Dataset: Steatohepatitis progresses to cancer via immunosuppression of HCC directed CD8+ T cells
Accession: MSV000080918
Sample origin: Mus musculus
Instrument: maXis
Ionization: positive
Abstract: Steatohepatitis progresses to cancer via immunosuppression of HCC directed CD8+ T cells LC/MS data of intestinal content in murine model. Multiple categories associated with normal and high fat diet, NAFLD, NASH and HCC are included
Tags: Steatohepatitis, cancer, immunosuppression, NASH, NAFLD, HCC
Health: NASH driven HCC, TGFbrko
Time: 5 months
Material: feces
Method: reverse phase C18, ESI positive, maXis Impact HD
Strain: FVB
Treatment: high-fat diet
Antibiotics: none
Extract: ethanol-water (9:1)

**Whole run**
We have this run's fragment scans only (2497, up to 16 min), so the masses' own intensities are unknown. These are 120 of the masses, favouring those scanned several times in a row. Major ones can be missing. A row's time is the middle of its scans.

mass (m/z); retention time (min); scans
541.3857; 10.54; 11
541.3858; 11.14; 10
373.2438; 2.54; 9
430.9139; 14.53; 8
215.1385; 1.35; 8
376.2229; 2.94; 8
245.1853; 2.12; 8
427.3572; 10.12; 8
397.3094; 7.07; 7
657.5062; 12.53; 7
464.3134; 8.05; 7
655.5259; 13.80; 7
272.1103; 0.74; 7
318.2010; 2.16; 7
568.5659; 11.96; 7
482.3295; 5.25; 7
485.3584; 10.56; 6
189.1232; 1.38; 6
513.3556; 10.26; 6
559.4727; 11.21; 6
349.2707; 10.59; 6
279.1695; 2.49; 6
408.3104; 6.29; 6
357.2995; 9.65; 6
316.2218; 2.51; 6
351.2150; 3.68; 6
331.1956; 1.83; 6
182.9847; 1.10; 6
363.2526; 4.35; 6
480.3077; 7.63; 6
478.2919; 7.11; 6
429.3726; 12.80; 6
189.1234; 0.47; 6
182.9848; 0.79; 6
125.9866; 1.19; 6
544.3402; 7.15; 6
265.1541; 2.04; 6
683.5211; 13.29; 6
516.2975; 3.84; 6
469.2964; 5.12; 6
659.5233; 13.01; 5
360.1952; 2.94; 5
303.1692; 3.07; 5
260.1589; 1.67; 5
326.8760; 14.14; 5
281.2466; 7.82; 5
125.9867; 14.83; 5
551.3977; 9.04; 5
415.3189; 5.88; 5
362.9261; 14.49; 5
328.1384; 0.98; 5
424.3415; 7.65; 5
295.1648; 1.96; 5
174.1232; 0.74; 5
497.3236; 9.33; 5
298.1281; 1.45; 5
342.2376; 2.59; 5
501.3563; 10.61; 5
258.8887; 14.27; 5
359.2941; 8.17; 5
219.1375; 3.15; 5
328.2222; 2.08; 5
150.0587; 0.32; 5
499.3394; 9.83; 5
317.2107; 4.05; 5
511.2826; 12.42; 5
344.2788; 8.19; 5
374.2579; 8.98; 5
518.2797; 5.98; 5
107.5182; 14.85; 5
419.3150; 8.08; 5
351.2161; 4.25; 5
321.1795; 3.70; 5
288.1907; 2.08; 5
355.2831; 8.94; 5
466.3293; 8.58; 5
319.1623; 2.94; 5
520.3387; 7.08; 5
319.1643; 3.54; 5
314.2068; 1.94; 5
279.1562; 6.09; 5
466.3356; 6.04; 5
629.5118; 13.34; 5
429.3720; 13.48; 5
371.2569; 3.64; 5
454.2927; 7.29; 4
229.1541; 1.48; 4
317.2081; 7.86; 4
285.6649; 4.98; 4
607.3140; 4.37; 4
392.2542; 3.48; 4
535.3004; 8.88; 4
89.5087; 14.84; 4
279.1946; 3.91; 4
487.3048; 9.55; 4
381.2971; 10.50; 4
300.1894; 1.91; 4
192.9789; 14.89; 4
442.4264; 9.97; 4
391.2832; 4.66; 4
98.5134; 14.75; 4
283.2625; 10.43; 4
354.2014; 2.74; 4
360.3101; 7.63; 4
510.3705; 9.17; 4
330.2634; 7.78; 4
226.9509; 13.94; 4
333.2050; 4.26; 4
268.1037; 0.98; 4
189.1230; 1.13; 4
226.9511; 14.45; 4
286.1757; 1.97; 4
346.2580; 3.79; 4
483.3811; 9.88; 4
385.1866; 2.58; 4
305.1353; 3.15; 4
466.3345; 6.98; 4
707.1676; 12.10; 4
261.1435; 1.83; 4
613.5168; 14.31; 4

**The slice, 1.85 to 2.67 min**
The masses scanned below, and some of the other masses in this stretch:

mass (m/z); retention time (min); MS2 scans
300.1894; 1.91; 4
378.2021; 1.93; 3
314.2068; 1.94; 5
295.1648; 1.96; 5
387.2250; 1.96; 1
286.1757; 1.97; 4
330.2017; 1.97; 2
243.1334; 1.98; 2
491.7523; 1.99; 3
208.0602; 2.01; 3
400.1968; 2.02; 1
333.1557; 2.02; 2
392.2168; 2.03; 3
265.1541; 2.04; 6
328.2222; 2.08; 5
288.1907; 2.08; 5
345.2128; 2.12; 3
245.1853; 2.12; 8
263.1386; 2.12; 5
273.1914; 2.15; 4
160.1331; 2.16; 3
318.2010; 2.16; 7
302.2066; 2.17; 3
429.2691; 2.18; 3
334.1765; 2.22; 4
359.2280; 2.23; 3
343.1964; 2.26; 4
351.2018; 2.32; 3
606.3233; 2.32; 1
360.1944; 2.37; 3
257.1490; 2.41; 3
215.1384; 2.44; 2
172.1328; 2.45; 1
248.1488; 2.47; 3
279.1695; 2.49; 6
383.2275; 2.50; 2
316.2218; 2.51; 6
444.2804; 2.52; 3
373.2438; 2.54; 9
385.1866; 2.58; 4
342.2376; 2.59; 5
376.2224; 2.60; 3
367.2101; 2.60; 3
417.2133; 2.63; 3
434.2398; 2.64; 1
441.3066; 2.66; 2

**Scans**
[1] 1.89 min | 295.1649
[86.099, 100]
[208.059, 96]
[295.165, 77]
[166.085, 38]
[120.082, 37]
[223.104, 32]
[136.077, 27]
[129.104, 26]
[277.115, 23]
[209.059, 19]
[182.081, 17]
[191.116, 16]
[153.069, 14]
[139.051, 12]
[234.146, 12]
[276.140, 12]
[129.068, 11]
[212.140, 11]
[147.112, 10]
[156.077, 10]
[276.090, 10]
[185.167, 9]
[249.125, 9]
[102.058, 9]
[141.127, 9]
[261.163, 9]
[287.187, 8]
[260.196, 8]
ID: Best ion formula, uncertain: C15H23N2O4+.

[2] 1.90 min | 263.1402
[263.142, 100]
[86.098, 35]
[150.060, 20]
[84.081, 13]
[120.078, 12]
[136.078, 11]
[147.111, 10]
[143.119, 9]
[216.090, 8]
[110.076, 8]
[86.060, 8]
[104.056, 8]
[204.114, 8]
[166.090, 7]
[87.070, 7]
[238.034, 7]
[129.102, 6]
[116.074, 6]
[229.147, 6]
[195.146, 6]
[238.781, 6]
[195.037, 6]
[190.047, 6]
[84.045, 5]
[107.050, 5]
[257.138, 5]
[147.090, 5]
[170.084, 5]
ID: Composition C11H23N2O3S+; not identified further. A better scan would help confirm this.

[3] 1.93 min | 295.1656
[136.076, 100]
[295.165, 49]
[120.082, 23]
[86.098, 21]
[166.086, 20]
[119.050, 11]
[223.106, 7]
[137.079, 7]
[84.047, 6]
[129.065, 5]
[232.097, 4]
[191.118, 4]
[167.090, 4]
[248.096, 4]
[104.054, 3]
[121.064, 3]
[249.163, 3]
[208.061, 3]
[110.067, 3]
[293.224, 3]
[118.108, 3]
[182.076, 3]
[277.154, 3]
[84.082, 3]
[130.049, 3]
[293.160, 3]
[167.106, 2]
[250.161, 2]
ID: Ion C15H23N2O4+, likely [M+H]+ of C15H22N2O4; structure open. Class: Carboxylic acids and derivatives. A better scan would help confirm this.
Annotated peaks: 119.050 C8H7O+; 136.076 C8H10NO+; 166.086 C9H12NO2+; 191.118 C11H15N2O+; 232.097 C13H14NO3+; 295.165 C15H23N2O4+ (precursor)
Candidates for C15H22N2O4 [M+H]+, with the chance of each: 0.29 H-Leu-Tyr-OH, CC(C)CC(N)C(=O)NC(Cc1ccc(O)cc1)C(=O)O; 0.10 H-Tyr-Leu-OH, CC(C)CC(NC(=O)C(N)Cc1ccc(O)cc1)C(=O)O; 0.07 H-Tyr-Ile-OH, CCC(C)C(NC(=O)C(N)Cc1ccc(O)cc1)C(=O)O; 0.03 CCCCC(NC(=O)C(N)Cc1ccc(O)cc1)C(=O)O; 0.51 something else

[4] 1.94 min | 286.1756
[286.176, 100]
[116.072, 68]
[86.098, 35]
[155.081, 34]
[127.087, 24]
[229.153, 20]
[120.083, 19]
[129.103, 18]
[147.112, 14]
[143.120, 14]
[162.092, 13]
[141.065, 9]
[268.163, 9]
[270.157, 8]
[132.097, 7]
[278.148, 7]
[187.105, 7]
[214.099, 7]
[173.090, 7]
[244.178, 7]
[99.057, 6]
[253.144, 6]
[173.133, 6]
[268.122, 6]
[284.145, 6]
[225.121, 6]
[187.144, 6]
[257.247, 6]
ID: Ion C13H24N3O4+, likely [M+H]+ of C13H23N3O4; structure open.
Annotated peaks: 116.072 C5H10NO2+; 127.087 C6H11N2O+; 129.103 C6H13N2O+; 141.065 C6H9N2O2+; 147.112 C6H15N2O2+; 155.081 C7H11N2O2+; 162.092 C10H12NO+; 187.144 C9H19N2O2+ (C4H5NO2 lost); 270.157 C13H22N2O4+•; 286.176 C13H24N3O4+ (precursor)
Candidates for C13H23N3O4 [M+H]+, with the chance of each: 0.21 CC(C)CC(N)C(=O)NCC(=O)N1CCCC1C(=O)O; 0.14 Ile-Gly-Pro, CCC(C)C(N)C(=O)NCC(=O)N1CCCC1C(=O)O; 0.08 Gly-Leu-Pro, CC(C)CC(NC(=O)CN)C(=O)N1CCCC1C(=O)O; 0.06 Gly-Ile-Pro, CCC(C)C(NC(=O)CN)C(=O)N1CCCC1C(=O)O; 0.51 something else

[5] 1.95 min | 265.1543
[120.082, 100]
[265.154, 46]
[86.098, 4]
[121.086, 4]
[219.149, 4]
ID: [M+H]+ of C14H20N2O3; probably Phenylalanylvaline, CC(C)C(NC(=O)C(N)Cc1ccccc1)C(=O)O or a near isomer. Class: Carboxylic acids and derivatives.
Annotated peaks: 120.082 C8H10N+; 265.154 C14H21N2O3+ (precursor)

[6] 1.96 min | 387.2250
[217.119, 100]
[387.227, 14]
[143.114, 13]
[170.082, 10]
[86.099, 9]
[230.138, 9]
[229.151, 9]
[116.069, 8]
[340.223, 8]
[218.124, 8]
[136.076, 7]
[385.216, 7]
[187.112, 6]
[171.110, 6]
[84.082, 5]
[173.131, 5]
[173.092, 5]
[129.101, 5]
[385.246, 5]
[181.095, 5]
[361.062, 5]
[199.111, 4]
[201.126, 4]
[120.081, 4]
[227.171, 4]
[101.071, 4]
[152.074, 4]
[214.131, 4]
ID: By mass alone: 170.082 C8H12NO3+, 136.076 C8H10NO+.

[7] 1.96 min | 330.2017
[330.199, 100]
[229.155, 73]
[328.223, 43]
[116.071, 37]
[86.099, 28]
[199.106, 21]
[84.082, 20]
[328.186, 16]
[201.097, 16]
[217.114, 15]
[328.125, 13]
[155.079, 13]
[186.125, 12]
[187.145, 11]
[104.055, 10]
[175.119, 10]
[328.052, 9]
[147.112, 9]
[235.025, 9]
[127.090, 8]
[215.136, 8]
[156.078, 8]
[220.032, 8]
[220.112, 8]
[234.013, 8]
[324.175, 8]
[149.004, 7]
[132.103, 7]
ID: By mass alone: 132.103 C6H14NO2+, 116.071 C5H10NO2+, 84.082 C5H10N+. Commonly read as 84.082 (lysine or pipecolate immonium), though other structures fit.

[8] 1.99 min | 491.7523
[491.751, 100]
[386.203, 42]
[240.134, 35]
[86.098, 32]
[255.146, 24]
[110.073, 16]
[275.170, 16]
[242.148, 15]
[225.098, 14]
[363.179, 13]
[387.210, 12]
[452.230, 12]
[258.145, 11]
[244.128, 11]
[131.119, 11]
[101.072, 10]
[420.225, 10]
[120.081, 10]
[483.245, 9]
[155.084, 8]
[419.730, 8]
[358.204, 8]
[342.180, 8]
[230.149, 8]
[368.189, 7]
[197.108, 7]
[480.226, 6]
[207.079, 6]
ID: By mass alone: 131.119 C6H15N2O+, 120.081 C8H10N+. Commonly read as 120.081 (phenylalanine immonium), though other structures fit.

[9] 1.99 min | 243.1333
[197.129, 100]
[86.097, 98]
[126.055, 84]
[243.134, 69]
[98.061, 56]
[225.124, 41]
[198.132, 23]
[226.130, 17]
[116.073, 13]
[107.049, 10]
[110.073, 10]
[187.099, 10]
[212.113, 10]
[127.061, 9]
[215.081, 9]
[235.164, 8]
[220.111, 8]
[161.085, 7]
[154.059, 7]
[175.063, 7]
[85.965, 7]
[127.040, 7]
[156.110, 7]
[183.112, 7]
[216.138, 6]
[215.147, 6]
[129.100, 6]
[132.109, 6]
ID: Composition C11H19N2O4+; not identified further. Class: Carboxylic acids and derivatives.
Annotated peaks: 86.097 C5H12N+; 98.061 C5H8NO+; 107.049 C7H7O+; 126.055 C6H8NO2+; 197.129 C10H17N2O2+ (CH2O2 lost); 225.124 C11H17N2O3+ (H2O lost); 226.130 C11H18N2O3+•; 243.134 C11H19N2O4+ (precursor)

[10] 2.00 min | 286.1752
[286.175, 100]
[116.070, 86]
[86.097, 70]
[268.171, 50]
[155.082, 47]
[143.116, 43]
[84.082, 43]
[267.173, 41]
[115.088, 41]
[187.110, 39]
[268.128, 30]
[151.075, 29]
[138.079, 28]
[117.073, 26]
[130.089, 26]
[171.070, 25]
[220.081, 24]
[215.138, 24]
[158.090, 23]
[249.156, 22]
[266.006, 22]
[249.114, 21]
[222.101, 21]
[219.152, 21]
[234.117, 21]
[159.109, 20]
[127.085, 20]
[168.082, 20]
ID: Composition C13H24N3O4+; not identified further. A better scan would help confirm this.

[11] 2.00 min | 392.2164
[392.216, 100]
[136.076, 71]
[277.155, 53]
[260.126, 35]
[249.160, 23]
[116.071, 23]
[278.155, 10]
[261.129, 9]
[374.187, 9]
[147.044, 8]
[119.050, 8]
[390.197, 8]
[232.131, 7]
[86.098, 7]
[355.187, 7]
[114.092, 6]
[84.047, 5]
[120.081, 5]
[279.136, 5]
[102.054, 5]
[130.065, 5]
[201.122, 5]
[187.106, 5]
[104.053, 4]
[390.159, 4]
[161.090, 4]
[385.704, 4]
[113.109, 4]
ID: Tentatively Leu-Tyr-Pro, CC(C)CC(N)C(=O)NC(Cc1ccc(O)cc1)C(=O)N1CCCC1C(=O)O or a related isomer (C20H29N3O5, [M+H]+). Class: Carboxylic acids and derivatives.
Annotated peaks: 102.054 C4H8NO2+; 114.092 C6H12NO+; 116.071 C5H10NO2+; 119.050 C8H7O+; 120.081 C8H10N+; 130.065 C9H8N+; 136.076 C8H10NO+; 147.044 C9H7O2+; 249.160 C14H21N2O2+; 277.155 C15H21N2O3+; 279.136 C14H19N2O4+; 392.216 C20H30N3O5+ (precursor)
Candidates for C20H29N3O5 [M+H]+, with the chance of each: 0.08 Leu-Tyr-Pro, CC(C)CC(N)C(=O)NC(Cc1ccc(O)cc1)C(=O)N1CCCC1C(=O)O; 0.05 Ile-Tyr-Pro, CCC(C)C(N)C(=O)NC(Cc1ccc(O)cc1)C(=O)N1CCCC1C(=O)O; 0.04 Tyr-Ile-Pro, CCC(C)C(NC(=O)C(N)Cc1ccc(O)cc1)C(=O)N1CCCC1C(=O)O; 0.04 Tyr-Leu-Pro, CC(C)CC(NC(=O)C(N)Cc1ccc(O)cc1)C(=O)N1CCCC1C(=O)O; 0.03 NCCCCCC(=O)NC(Cc1ccc(O)cc1)C(=O)N1CCCC1C(=O)O (in silico); 0.76 something else

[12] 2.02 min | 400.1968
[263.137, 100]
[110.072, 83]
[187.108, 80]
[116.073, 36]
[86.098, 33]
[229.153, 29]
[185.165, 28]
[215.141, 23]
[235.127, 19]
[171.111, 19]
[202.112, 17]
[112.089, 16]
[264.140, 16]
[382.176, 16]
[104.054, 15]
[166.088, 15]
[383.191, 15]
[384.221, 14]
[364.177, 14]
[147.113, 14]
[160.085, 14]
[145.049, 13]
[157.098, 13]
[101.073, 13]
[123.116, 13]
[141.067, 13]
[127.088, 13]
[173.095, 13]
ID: Mass differences fit 2 H2O to 364.177. By mass alone: 127.088 C6H11N2O+.

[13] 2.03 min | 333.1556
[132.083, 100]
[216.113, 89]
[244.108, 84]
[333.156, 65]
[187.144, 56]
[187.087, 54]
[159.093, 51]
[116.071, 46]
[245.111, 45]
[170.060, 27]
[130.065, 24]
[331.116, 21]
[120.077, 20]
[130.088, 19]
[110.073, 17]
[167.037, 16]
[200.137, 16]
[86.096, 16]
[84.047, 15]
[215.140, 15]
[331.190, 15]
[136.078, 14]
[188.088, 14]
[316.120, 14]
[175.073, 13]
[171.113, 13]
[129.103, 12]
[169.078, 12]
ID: Best ion formula, uncertain: C16H21N4O4+. The call may need more than this one scan.

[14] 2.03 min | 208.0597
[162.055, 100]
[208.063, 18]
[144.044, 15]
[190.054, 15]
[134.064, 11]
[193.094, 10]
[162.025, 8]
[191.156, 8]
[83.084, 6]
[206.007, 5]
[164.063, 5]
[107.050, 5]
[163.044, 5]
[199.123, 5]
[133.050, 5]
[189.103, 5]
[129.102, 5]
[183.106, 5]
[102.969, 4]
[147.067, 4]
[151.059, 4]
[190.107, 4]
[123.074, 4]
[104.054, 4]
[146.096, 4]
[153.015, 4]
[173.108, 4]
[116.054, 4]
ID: Ion C10H10NO4+, likely [M+H]+ of C10H9NO4; structure open.
Annotated peaks: 107.050 C7H7O+; 144.044 C9H6NO+ (CH2O2 + H2O lost); 162.055 C9H8NO2+ (CH2O2 lost); 208.063 C10H10NO4+ (precursor)

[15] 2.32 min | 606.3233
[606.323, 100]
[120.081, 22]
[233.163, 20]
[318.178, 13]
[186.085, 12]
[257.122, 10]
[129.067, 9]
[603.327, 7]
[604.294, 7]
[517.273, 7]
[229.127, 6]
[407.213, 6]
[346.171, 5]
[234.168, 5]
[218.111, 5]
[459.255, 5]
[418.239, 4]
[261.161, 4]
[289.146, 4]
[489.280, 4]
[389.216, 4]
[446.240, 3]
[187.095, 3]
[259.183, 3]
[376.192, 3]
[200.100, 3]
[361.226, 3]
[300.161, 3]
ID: Ion C28H44N7O8+, likely [M+H]+ of C28H43N7O8; structure open. Class: Polypeptides.
Annotated peaks: 120.081 C8H10N+; 129.067 C5H9N2O2+; 229.127 C7H15N7O2+•; 261.161 C15H21N2O2+; 318.178 C12H24N5O5+; 346.171 C13H24N5O6+; 407.213 C16H31N4O8+; 446.240 C22H32N5O5+; 459.255 C19H35N6O7+; 606.323 C28H44N7O8+ (precursor)

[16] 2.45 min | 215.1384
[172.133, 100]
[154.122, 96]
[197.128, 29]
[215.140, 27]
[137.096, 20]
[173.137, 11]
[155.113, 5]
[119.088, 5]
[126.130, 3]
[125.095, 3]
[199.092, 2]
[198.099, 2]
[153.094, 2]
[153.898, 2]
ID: Ion C10H19N2O3+, likely [M+H]+ of C10H18N2O3; structure open.
Annotated peaks: 137.096 C9H13O+ (CH6N2O2 lost); 154.122 C9H16NO+ (CH3NO2 lost); 172.133 C9H18NO2+ (HNCO lost); 197.128 C10H17N2O2+ (H2O lost); 215.140 C10H19N2O3+ (precursor)
Candidates for C10H18N2O3 [M+H]+, with the chance of each: 0.38 Dethiobiotin, CC1NC(=O)NC1CCCCCC(=O)O; 0.16 2-[1-[(carbamoylamino)methyl]cyclohexyl]acetic acid, NC(=O)NCC1(CC(=O)O)CCCCC1; 0.46 something else

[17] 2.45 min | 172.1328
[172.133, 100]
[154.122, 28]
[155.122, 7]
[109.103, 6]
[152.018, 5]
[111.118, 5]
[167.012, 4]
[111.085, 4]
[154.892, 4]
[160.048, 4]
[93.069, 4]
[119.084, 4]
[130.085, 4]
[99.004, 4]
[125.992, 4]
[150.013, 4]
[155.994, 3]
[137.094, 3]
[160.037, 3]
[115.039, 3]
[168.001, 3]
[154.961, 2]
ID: Composition C9H18NO2+; not identified further. May be an in-source fragment.

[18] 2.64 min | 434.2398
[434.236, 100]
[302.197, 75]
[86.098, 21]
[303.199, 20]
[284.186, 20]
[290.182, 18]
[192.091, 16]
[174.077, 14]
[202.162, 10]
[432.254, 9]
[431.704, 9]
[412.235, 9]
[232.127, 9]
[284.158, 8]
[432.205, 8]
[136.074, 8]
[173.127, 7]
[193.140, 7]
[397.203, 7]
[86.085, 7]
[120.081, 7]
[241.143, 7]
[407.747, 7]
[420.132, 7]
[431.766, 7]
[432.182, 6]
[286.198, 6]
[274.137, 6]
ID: By mass alone: 120.081 C8H10N+.

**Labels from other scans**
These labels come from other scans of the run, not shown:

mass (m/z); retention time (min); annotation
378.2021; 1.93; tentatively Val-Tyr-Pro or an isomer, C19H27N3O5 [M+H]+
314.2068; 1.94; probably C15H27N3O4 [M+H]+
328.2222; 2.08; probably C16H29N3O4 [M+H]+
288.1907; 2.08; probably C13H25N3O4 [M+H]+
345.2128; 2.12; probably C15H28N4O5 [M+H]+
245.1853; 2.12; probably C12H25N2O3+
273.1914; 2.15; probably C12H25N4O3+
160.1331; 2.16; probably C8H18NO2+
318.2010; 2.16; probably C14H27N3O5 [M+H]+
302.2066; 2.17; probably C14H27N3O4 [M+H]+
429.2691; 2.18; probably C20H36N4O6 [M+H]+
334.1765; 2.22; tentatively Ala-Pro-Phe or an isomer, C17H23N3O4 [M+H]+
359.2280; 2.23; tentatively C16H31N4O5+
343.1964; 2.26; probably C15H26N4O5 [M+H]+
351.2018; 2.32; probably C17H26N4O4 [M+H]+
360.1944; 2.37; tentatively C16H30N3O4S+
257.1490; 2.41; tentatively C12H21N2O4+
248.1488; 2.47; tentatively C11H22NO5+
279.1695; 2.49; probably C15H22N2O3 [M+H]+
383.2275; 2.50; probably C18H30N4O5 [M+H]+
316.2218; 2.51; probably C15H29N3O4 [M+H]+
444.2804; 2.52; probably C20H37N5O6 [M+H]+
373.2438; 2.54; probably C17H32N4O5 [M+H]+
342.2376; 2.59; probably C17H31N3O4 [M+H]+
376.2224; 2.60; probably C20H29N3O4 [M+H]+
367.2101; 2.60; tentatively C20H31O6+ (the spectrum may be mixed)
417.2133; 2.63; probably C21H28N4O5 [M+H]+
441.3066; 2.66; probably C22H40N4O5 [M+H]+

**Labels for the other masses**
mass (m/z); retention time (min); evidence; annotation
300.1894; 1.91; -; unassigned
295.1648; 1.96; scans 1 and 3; probably C15H22N2O4 [M+H]+
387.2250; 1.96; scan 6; unassigned
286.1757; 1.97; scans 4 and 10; probably C13H23N3O4 [M+H]+
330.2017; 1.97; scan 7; unassigned
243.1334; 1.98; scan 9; C11H19N2O4+
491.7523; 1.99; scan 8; unassigned
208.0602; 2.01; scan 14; probably C10H9NO4 [M+H]+
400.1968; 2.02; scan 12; unassigned
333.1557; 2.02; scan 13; tentatively C16H21N4O4+
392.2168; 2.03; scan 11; tentatively Leu-Tyr-Pro or an isomer, C20H29N3O5 [M+H]+
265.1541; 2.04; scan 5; likely Phenylalanylvaline or an isomer, C14H20N2O3 [M+H]+
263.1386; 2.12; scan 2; probably C11H23N2O3S+
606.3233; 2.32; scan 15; probably C28H43N7O8 [M+H]+
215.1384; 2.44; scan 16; probably C10H18N2O3 [M+H]+
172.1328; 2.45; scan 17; probably C9H18NO2+
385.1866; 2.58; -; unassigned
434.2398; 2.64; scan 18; unassigned